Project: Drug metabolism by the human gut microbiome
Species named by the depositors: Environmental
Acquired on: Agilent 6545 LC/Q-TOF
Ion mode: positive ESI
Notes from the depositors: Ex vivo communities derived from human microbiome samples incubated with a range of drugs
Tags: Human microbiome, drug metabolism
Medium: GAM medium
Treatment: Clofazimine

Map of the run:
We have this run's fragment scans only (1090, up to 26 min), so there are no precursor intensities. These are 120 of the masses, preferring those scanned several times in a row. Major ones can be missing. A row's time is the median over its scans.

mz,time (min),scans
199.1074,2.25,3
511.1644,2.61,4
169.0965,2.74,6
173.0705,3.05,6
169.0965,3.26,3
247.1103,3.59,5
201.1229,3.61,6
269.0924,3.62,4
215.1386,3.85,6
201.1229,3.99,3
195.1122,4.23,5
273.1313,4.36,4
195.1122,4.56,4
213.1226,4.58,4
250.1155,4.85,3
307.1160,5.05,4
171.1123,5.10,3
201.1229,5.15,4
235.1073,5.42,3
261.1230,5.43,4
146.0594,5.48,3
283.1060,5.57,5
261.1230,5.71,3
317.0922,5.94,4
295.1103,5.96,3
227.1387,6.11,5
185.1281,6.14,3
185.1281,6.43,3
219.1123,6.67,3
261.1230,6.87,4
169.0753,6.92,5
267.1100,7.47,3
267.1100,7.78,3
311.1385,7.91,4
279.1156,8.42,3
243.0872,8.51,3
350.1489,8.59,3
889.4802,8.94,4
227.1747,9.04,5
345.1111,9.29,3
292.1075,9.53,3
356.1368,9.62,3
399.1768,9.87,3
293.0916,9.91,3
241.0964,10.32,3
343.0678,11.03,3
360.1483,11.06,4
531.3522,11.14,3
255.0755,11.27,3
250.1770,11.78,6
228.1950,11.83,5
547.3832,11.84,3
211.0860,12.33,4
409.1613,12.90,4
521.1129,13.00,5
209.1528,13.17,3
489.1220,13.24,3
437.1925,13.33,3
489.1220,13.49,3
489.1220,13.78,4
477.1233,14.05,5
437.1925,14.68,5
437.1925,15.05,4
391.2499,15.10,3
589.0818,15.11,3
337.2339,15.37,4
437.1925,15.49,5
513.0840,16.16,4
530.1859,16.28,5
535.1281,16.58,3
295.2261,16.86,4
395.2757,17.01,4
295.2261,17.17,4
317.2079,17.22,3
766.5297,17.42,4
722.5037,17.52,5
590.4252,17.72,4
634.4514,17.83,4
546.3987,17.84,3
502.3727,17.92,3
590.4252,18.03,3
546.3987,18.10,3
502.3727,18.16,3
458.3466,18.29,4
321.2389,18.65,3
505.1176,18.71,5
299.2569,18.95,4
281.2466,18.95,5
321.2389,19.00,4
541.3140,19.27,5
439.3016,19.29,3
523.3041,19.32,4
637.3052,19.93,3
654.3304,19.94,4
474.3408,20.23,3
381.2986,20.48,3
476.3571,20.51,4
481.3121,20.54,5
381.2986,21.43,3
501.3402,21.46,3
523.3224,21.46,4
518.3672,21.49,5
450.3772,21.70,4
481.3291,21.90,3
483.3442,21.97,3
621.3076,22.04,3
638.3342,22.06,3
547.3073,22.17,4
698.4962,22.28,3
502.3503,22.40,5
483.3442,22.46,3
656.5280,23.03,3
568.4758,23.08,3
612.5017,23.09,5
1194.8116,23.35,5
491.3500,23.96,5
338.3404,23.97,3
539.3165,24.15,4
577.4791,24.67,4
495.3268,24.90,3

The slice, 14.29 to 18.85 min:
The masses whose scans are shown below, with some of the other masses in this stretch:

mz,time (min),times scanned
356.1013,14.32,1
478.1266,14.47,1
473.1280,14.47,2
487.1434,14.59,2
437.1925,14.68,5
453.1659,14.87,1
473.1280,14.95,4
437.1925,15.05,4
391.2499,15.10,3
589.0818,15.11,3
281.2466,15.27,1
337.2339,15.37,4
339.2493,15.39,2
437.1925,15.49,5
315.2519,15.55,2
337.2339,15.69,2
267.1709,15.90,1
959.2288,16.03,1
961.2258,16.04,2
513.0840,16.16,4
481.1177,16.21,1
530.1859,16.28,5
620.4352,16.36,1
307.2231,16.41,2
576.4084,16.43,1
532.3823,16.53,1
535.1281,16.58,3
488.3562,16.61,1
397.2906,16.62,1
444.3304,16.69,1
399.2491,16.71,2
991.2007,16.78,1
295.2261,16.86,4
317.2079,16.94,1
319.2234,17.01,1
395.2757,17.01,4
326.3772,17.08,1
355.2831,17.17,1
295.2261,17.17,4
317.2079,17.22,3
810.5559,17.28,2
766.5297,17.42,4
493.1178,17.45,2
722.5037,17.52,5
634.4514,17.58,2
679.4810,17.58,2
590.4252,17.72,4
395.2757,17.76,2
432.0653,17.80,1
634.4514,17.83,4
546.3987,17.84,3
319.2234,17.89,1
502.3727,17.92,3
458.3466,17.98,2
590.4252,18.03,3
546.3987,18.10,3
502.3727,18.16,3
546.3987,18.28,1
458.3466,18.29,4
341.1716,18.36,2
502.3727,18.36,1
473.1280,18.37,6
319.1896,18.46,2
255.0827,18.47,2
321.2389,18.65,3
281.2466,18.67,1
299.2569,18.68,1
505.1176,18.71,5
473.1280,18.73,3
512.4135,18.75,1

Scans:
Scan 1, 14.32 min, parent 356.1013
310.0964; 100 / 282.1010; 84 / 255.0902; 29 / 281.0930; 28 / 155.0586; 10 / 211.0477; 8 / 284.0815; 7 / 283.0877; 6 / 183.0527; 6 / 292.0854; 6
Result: Tentatively Pityriacitrin B, O=C(O)c1cc2c([nH]c3ccccc32)c(C(=O)c2c[nH]c3ccccc23)n1 or a related isomer (C21H13N3O3, [M+H]+).
Candidates for C21H13N3O3 [M+H]+, with the chance of each:
- Pityriacitrin B, O=C(O)c1cc2c([nH]c3ccccc32)c(C(=O)c2c[nH]c3ccccc23)n1 43%
- O=C(O)c1cc2c([nH]c3ccccc32)c(=O)c(-c2c[nH]c3ccccc23)n1 10%
- other 47%
Assigned peaks:
- 255.0902 C18H11N2+
- 281.0930 C19H11N3+•
- 282.1010 C19H12N3+ (loss of C2H2O3)
- 284.0815 C18H10N3O+ (loss of C3H4O2)
- 310.0964 C20H12N3O+ (loss of CH2O2)

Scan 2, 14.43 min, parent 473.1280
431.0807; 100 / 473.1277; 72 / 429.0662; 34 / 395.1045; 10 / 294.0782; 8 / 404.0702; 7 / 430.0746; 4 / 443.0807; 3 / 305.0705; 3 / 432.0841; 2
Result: [M+H]+ of Clofazimine (C27H22Cl2N4); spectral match. CC(C)N=c1cc2n(-c3ccc(Cl)cc3)c3ccccc3nc-2cc1Nc1ccc(Cl)cc1.
Assigned peaks:
- 294.0782 C17H13ClN3+
- 395.1045 C24H16ClN4+ (loss of C3H7Cl)
- 404.0702 C23H16Cl2N3+ (loss of C4H7N)
- 429.0662 C24H15Cl2N4+ (loss of C3H8)
- 431.0807 C24H17Cl2N4+ (loss of C3H6)
- 443.0807 C25H17Cl2N4+ (loss of C2H6)
- 473.1277 C27H23Cl2N4+ (precursor)

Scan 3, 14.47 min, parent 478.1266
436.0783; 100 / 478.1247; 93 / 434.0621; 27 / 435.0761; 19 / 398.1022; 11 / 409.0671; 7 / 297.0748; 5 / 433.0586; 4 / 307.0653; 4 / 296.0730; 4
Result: Mass differences fit C3H6 to 436.0783. Tentative formulas, best first: C21H24N3O8S+ 0.28. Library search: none.

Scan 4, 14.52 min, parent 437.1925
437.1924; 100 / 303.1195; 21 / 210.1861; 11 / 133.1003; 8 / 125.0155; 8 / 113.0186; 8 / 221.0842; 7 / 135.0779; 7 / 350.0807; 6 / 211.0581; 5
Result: Tentative composition C24H30NaO6+.

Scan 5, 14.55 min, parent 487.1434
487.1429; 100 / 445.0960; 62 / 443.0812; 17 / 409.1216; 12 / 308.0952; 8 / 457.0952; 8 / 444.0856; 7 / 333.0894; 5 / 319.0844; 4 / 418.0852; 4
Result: Likely formula C28H24Cl2N4 ([M+H]+, ion C28H25Cl2N4+).
Assigned peaks:
- 333.0894 C19H14ClN4+
- 409.1216 C24H23Cl2N2+ (loss of C4H2N2)
- 418.0852 C24H18Cl2N3+ (loss of C4H7N)
- 443.0812 C25H17Cl2N4+ (loss of C3H8)
- 445.0960 C25H19Cl2N4+ (loss of C3H6)
- 457.0952 C26H19Cl2N4+ (loss of C2H6)
- 487.1429 C28H25Cl2N4+ (precursor)

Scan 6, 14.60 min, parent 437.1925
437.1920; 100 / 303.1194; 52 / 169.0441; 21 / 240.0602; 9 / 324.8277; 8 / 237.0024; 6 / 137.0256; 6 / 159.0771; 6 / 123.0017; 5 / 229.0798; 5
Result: Tentative composition C24H30NaO6+. A better scan would help confirm this.
Candidates for C24H30O6 [M+Na]+, with the chance of each:
- Eplerenone, COC(=O)C1CC2=CC(=O)CCC2(C)C23OC2CC2(C)C(CCC24CCC(=O)O4)C13 17%
- CCc1ccc(C2OC3COC(c4ccc(CC)cc4)OC3C(C(O)CO)O2)cc1 3%
- Dimethyldibenzylidene sorbitol, Cc1ccc(C2OC3COC(c4ccc(C)c(C)c4)OC3C(C(O)CO)O2)cc1C 3%
- other 77%
Assigned peaks:
- 159.0771 C9H12NaO+
- 303.1194 C15H20NaO5+
- 437.1920 C24H30NaO6+ (precursor)

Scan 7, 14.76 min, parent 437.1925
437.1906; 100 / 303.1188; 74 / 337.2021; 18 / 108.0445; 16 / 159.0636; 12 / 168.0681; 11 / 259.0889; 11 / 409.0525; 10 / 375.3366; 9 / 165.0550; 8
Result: Tentative composition C24H30NaO6+. A better scan would help confirm this.
Assigned peaks:
- 159.0636 C7H11O4+
- 303.1188 C15H20NaO5+
- 437.1906 C24H30NaO6+ (precursor)

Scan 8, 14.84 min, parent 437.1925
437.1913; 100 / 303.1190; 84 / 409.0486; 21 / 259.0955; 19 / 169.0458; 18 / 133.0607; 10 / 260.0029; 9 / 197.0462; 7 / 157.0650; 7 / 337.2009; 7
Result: Tentative composition C24H30NaO6+.
Candidates for C24H30O6 [M+Na]+, with the chance of each:
- CCc1ccc(C2OC3COC(c4ccc(CC)cc4)OC3C(C(O)CO)O2)cc1 6%
- Dimethyldibenzylidene sorbitol, Cc1ccc(C2OC3COC(c4ccc(C)c(C)c4)OC3C(C(O)CO)O2)cc1C 5%
- other 89%
Assigned peaks:
- 157.0650 C11H9O+
- 169.0458 C6H10NaO4+
- 259.0955 C15H15O4+
- 303.1190 C15H20NaO5+
- 437.1913 C24H30NaO6+ (precursor)

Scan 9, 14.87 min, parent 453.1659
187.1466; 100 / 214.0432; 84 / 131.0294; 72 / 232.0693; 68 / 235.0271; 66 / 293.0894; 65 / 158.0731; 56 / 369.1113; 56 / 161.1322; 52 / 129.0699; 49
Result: By mass alone: 161.1322 C12H17+, 129.0699 C10H9+. No formula scored well. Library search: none.

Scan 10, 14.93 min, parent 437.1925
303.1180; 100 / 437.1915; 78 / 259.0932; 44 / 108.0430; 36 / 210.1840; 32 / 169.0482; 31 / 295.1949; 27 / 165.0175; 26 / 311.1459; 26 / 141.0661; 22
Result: Tentative composition C24H30NaO6+.

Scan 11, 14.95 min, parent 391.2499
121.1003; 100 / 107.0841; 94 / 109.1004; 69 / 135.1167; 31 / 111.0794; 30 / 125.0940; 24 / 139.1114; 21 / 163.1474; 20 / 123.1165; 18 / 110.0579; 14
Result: By mass alone: 163.1474 C12H19+, 139.1114 C9H15O+, 135.1167 C10H15+, 123.1165 C9H15+, 121.1003 C9H13+, 109.1004 C8H13+. No formula scored well. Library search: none.

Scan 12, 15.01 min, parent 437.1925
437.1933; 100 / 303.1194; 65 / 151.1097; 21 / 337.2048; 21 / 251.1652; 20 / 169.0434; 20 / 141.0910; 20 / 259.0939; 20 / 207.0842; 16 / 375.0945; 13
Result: Tentative composition C24H30NaO6+. A better scan would help confirm this.

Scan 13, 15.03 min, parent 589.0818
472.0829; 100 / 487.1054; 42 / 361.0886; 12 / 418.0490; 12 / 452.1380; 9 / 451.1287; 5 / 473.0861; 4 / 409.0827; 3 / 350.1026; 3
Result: Tentative formulas, best first: C18H27N2O16P2+ 0.42. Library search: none.

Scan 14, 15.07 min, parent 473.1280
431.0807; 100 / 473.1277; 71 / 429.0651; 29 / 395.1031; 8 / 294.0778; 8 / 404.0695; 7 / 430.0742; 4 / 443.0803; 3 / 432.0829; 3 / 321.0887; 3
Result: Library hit: Clofazimine; C27H22Cl2N4; [M+H]+; CC(C)N=c1cc2n(-c3ccc(Cl)cc3)c3ccccc3nc-2cc1Nc1ccc(Cl)cc1.
Assigned peaks:
- 294.0778 C17H13ClN3+
- 321.0887 C18H14ClN4+
- 395.1031 C24H16ClN4+ (loss of C3H7Cl)
- 429.0651 C24H15Cl2N4+ (loss of C3H8)
- 431.0807 C24H17Cl2N4+ (loss of C3H6)
- 443.0803 C25H17Cl2N4+ (loss of C2H6)
- 473.1277 C27H23Cl2N4+ (precursor)

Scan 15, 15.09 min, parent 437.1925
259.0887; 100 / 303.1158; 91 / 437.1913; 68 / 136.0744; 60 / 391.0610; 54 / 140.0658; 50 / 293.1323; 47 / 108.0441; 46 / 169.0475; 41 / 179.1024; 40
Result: Tentative composition C24H30NaO6+. A better scan would help confirm this.

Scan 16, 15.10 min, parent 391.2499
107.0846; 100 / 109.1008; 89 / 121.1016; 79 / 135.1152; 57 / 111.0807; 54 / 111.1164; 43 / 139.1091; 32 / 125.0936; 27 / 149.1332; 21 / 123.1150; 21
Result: By mass alone: 111.1164 C8H15+, 109.1008 C8H13+, 107.0846 C8H11+. No formula scored well. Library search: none.

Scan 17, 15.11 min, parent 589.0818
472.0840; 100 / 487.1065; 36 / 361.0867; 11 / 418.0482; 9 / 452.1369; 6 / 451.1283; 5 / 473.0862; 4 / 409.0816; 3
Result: Tentative formulas, best first: C18H27N2O16P2+ 0.53. Top candidate: [M+H]+ of C18H26N2O16P2. Assuming C18H27N2O16P2+: fragment formulas: 452.1369 C17H26NO13+, 418.0482 C8H22NO14P2+, 361.0867 C13H17N2O10+. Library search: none.

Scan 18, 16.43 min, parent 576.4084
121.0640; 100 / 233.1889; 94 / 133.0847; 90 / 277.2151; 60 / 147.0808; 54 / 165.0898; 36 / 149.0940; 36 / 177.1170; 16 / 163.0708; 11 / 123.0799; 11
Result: Tentative composition C30H58NO9+.
Assigned peaks:
- 121.0640 C8H9O+
- 123.0799 C8H11O+
- 133.0847 C6H13O3+
- 147.0808 C10H11O+
- 165.0898 C10H13O2+
- 233.1889 C16H25O+
- 277.2151 C18H29O2+

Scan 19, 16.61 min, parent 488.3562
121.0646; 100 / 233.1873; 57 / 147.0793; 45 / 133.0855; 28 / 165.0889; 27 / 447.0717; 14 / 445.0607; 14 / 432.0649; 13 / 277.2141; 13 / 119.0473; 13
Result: Tentative composition C26H50NO7+. Much of the strong signal is not assigned to this ion.

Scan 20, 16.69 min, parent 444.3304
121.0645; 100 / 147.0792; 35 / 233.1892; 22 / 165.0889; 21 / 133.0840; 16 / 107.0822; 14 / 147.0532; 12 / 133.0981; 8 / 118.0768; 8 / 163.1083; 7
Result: Tentative composition C24H46NO6+.
Assigned peaks:
- 121.0645 C8H9O+
- 147.0792 C10H11O+
- 233.1892 C16H25O+

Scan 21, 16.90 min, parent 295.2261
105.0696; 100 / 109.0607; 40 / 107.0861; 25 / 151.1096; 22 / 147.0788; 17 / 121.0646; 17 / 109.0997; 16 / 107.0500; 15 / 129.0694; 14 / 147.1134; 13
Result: Tentative composition C18H31O3+. A better scan would help confirm this.

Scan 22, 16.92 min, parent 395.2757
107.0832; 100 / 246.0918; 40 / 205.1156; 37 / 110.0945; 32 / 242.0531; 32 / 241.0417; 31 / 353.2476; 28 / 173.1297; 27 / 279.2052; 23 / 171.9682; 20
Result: Tentative composition C21H40NaO5+. Much of the strong signal is not assigned to this ion.

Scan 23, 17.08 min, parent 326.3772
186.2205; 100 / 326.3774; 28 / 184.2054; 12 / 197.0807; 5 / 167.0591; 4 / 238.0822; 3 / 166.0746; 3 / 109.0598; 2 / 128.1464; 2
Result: The ion is C22H48N+.
Assigned peaks:
- 184.2054 C12H26N+
- 186.2205 C12H28N+
- 326.3774 C22H48N+ (precursor)

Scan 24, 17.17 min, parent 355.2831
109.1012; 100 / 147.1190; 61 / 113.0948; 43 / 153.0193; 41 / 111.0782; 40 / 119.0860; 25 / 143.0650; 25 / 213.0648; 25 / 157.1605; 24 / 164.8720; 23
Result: The ion is C21H39O4+. Much of the strong signal is not assigned to this ion.

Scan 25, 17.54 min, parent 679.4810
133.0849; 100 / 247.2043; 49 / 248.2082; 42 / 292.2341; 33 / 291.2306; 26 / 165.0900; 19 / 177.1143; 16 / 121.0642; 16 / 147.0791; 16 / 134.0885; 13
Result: By mass alone: 133.0849 C6H13O3+, 121.0642 C8H9O+. No formula scored well. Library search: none.

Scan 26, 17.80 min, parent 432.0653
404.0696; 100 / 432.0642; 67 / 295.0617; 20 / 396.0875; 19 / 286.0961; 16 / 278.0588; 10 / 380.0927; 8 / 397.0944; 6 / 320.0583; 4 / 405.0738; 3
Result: Mass differences fit CO to 404.0696, HCl to 396.0875. Tentative formulas, best first: C24H16Cl2N3O+ 0.44. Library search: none.

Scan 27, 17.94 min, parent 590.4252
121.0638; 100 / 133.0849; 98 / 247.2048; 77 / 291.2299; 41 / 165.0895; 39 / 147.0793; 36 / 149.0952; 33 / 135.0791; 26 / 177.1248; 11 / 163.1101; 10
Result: Likely formula C31H56O9 ([M+NH4]+, ion C31H60NO9+).
Candidates for C31H56O9 [M+NH4]+, with the chance of each:
- CCCCCCCCCc1ccc(OCCOCCOCCOCCOCCOCCOCCOCCO)cc1 48%
- CCC(C)CCC(CC)c1ccc(OCCOCCOCCOCCOCCOCCOCCOCCO)cc1 4%
- CCCCCCC(C)(C)c1ccc(OCCOCCOCCOCCOCCOCCOCCOCCO)cc1 4%
- CCCCC(CCCC)c1ccc(OCCOCCOCCOCCOCCOCCOCCOCCO)cc1 3%
- other 41%
Assigned peaks:
- 121.0638 C8H9O+
- 135.0791 C9H11O+
- 147.0793 C10H11O+
- 149.0952 C10H13O+
- 163.1101 C11H15O+
- 165.0895 C10H13O2+
- 247.2048 C17H27O+
- 291.2299 C19H31O2+

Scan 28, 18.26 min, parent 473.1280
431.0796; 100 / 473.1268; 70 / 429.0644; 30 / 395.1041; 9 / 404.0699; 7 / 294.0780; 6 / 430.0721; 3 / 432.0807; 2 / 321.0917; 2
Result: Likely formula C27H22Cl2N4 ([M+H]+, ion C27H23Cl2N4+). Likely class: Diazanaphthalenes.
Assigned peaks:
- 294.0780 C17H13ClN3+
- 395.1041 C24H16ClN4+ (loss of C3H7Cl)
- 404.0699 C23H16Cl2N3+ (loss of C4H7N)
- 429.0644 C24H15Cl2N4+ (loss of C3H8)
- 431.0796 C24H17Cl2N4+ (loss of C3H6)
- 473.1268 C27H23Cl2N4+ (precursor)

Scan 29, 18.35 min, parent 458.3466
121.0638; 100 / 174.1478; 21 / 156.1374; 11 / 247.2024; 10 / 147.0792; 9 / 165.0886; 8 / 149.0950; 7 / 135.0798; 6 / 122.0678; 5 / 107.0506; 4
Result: The ion is C25H48NO6+.
Assigned peaks:
- 121.0638 C8H9O+
- 135.0798 C9H11O+
- 147.0792 C10H11O+
- 149.0950 C10H13O+
- 156.1374 C9H18NO+
- 174.1478 C9H20NO2+

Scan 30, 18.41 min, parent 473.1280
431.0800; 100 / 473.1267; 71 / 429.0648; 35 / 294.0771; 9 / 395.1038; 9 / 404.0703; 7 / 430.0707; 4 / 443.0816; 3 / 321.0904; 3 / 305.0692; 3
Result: Likely formula C27H22Cl2N4 ([M+H]+, ion C27H23Cl2N4+).
Assigned peaks:
- 294.0771 C17H13ClN3+
- 395.1038 C24H16ClN4+ (loss of C3H7Cl)
- 404.0703 C23H16Cl2N3+ (loss of C4H7N)
- 429.0648 C24H15Cl2N4+ (loss of C3H8)
- 431.0800 C24H17Cl2N4+ (loss of C3H6)
- 473.1267 C27H23Cl2N4+ (precursor)

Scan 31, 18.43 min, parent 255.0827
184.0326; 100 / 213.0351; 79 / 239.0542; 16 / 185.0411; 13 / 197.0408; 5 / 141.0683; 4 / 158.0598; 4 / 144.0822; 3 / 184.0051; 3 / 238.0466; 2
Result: Likely formula C16H14OS ([M+H]+, ion C16H15OS+).
Candidates for C16H14OS [M+H]+, with the chance of each:
- 2-Isopropylthioxanthone, CC(C)c1ccc2sc3ccccc3c(=O)c2c1 39%
- other 61%
Assigned peaks:
- 141.0683 C11H9+
- 184.0326 C12H8S+•
- 185.0411 C12H9S+ (loss of C4H6O)
- 197.0408 C13H9S+ (loss of C3H6O)
- 213.0351 C13H9OS+ (loss of C3H6)

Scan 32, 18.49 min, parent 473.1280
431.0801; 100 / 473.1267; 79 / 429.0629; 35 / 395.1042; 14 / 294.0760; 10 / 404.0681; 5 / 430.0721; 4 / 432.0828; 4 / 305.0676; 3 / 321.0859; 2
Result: Likely formula C27H22Cl2N4 ([M+H]+, ion C27H23Cl2N4+).
Assigned peaks:
- 395.1042 C24H16ClN4+ (loss of C3H7Cl)
- 431.0801 C24H17Cl2N4+ (loss of C3H6)
- 473.1267 C27H23Cl2N4+ (precursor)

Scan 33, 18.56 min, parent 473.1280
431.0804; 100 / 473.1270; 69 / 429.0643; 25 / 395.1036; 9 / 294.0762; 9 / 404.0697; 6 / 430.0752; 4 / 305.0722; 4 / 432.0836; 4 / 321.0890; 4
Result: Likely formula C27H22Cl2N4 ([M+H]+, ion C27H23Cl2N4+).
Assigned peaks:
- 395.1036 C24H16ClN4+ (loss of C3H7Cl)
- 404.0697 C23H16Cl2N3+ (loss of C4H7N)
- 429.0643 C24H15Cl2N4+ (loss of C3H8)
- 431.0804 C24H17Cl2N4+ (loss of C3H6)
- 473.1270 C27H23Cl2N4+ (precursor)

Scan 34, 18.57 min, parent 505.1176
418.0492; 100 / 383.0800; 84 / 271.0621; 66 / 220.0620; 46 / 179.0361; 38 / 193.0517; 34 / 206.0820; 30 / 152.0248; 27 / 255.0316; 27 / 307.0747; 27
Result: No formula scored well. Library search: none.

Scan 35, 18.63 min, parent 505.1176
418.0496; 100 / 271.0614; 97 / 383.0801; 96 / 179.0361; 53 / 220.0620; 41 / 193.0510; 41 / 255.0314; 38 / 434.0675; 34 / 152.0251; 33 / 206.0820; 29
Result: No formula scored well. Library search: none.

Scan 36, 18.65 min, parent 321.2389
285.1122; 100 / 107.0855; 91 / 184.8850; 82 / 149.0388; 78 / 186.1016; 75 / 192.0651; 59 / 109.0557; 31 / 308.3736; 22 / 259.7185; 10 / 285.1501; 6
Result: Tentative composition C18H34NaO3+. Another ion of the same compound would help confirm this. Much of the strong signal is not assigned to this ion.

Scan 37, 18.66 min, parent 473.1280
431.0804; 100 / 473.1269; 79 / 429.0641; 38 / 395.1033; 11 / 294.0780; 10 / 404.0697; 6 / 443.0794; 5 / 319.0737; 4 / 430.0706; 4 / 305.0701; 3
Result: Likely formula C27H22Cl2N4 ([M+H]+, ion C27H23Cl2N4+).
Assigned peaks:
- 294.0780 C17H13ClN3+
- 395.1033 C24H16ClN4+ (loss of C3H7Cl)
- 404.0697 C23H16Cl2N3+ (loss of C4H7N)
- 429.0641 C24H15Cl2N4+ (loss of C3H8)
- 431.0804 C24H17Cl2N4+ (loss of C3H6)
- 443.0794 C25H17Cl2N4+ (loss of C2H6)
- 473.1269 C27H23Cl2N4+ (precursor)

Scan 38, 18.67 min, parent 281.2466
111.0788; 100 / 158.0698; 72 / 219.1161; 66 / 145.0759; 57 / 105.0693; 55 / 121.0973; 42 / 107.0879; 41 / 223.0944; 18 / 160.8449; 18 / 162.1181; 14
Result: Tentative composition C18H33O2+. Another ion of the same compound would help confirm this. Much of the strong signal is not assigned to this ion.

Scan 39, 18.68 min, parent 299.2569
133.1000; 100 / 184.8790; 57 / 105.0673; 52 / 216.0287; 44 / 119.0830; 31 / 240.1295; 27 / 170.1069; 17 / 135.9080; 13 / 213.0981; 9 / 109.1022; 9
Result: Tentative composition C18H35O3+. Much of the strong signal is not assigned to this ion.

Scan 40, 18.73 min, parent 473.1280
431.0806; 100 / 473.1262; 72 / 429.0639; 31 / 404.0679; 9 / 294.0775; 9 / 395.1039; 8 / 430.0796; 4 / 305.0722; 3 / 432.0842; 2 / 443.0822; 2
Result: Likely formula C27H22Cl2N4 ([M+H]+, ion C27H23Cl2N4+).
Assigned peaks:
- 294.0775 C17H13ClN3+
- 395.1039 C24H16ClN4+ (loss of C3H7Cl)
- 429.0639 C24H15Cl2N4+ (loss of C3H8)
- 431.0806 C24H17Cl2N4+ (loss of C3H6)
- 473.1262 C27H23Cl2N4+ (precursor)

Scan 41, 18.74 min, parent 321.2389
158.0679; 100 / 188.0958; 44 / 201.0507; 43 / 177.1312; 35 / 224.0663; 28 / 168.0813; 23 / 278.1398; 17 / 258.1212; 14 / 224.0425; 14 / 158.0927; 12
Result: Tentative composition C18H34NaO3+. Another ion of the same compound would help confirm this. Much of the strong signal is not assigned to this ion.

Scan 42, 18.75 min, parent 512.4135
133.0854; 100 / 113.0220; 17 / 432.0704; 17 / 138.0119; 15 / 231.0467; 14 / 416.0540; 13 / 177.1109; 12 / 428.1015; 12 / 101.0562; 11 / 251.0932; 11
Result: Tentative composition C26H58NO8+.
Candidates for C26H54O8 [M+NH4]+, with the chance of each:
- Dodecylheptaglycol, CCCCCCCCCCCCOCCOCCOCCOCCOCCOCCOCCO 30%
- other 70%
Assigned peaks:
- 113.0220 C5H5O3+
- 133.0854 C6H13O3+
- 177.1109 C8H17O4+

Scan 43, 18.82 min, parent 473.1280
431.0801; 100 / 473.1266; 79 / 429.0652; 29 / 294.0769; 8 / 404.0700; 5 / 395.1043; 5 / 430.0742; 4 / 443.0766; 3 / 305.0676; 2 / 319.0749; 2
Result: Likely formula C27H22Cl2N4 ([M+H]+, ion C27H23Cl2N4+).
Assigned peaks:
- 395.1043 C24H16ClN4+ (loss of C3H7Cl)
- 404.0700 C23H16Cl2N3+ (loss of C4H7N)
- 429.0652 C24H15Cl2N4+ (loss of C3H8)
- 431.0801 C24H17Cl2N4+ (loss of C3H6)
- 473.1266 C27H23Cl2N4+ (precursor)

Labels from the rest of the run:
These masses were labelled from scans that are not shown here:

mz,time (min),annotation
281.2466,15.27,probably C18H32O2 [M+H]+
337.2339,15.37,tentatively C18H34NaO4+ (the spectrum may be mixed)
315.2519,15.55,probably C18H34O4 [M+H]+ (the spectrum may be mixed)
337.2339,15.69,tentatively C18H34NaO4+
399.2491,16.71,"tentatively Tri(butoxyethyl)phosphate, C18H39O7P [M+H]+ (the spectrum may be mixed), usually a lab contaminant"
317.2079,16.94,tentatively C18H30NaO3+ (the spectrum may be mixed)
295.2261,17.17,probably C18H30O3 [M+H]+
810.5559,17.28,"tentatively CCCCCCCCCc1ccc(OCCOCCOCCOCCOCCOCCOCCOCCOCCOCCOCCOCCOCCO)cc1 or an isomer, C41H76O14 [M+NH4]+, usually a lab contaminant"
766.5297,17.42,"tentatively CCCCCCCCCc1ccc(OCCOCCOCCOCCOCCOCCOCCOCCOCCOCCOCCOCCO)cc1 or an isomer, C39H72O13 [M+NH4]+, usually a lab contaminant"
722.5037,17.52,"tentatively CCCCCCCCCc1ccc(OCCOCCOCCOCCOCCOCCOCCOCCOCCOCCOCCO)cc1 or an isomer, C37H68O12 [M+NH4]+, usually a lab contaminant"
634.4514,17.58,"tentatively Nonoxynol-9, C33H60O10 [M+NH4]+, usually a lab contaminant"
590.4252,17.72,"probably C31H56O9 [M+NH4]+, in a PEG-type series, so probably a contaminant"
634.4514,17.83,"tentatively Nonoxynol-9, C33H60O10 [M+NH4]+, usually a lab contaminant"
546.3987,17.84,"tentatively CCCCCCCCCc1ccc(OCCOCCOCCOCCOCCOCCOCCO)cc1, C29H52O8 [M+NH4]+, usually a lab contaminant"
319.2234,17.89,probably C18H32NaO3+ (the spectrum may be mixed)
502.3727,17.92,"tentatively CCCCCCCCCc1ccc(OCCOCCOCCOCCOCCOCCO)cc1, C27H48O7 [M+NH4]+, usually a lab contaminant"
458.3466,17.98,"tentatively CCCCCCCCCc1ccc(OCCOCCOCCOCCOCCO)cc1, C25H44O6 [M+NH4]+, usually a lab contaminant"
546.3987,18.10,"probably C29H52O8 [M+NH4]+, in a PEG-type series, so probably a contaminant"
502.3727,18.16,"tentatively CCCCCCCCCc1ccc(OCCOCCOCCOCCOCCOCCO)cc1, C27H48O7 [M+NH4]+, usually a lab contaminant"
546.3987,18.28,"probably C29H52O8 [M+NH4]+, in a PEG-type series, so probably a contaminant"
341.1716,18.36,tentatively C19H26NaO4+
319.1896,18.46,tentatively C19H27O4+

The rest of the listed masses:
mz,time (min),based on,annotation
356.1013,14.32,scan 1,"tentatively Pityriacitrin B or an isomer, C21H13N3O3 [M+H]+"
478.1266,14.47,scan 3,no label
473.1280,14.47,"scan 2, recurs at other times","putatively Clofazimine, C27H22Cl2N4 [M+H]+ (perhaps background, or a peak's tail)"
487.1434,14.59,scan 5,probably C28H24Cl2N4 [M+H]+
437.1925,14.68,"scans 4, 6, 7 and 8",tentatively C24H30NaO6+
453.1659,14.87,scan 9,no label
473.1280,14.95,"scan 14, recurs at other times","putatively Clofazimine, C27H22Cl2N4 [M+H]+ (perhaps background, or a peak's tail)"
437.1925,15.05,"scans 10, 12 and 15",tentatively C24H30NaO6+
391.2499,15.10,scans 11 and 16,no label
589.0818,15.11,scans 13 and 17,no label
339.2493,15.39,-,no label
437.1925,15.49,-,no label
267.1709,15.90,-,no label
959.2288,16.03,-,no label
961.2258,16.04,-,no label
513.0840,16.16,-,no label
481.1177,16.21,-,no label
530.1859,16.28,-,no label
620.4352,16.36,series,"likely an ethoxylated polymer, in a series with steps of C2H4O"
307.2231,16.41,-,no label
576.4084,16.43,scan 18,"tentatively C30H58NO9+, in a PEG-type series, so probably a contaminant"
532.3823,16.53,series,"likely an ethoxylated polymer, in a series with steps of C2H4O"
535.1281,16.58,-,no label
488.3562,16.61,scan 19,"tentatively C26H50NO7+ (the spectrum may be mixed), in a PEG-type series, so probably a contaminant"
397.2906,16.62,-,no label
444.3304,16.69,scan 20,"tentatively C24H46NO6+, in a PEG-type series, so probably a contaminant"
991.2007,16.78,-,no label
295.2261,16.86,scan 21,tentatively C18H31O3+
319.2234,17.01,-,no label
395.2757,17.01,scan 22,tentatively C21H40NaO5+ (the spectrum may be mixed)
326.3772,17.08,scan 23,C22H48N+
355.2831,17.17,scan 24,probably C21H39O4+ (the spectrum may be mixed)
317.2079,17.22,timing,probably [M+Na]+ of the molecule that gives 295.2261 (C18H30O3)
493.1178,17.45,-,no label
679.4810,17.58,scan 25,no label
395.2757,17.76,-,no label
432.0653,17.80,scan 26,no label
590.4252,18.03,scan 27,"probably C31H56O9 [M+NH4]+, in a PEG-type series, so probably a contaminant"
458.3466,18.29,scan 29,"C25H48NO6+, in a PEG-type series, so probably a contaminant"
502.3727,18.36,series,"likely an ethoxylated polymer, in a series with steps of C2H4O"
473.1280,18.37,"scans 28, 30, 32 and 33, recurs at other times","probably C27H22Cl2N4 [M+H]+ (perhaps background, or a peak's tail)"
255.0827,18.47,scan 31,probably C16H14OS [M+H]+
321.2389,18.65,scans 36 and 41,tentatively C18H34NaO3+ (the spectrum may be mixed)
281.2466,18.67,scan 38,tentatively C18H33O2+ (the spectrum may be mixed)
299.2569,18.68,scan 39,tentatively C18H35O3+ (the spectrum may be mixed)
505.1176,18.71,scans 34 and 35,no label
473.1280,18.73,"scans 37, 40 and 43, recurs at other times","probably C27H22Cl2N4 [M+H]+ (perhaps background, or a peak's tail)"
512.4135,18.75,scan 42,tentatively C26H58NO8+

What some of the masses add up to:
- At 17.17 min, 2 masses probably come from one molecule, C18H30O3: 295.2261 [M+H]+ and 317.2079 [M+Na]+.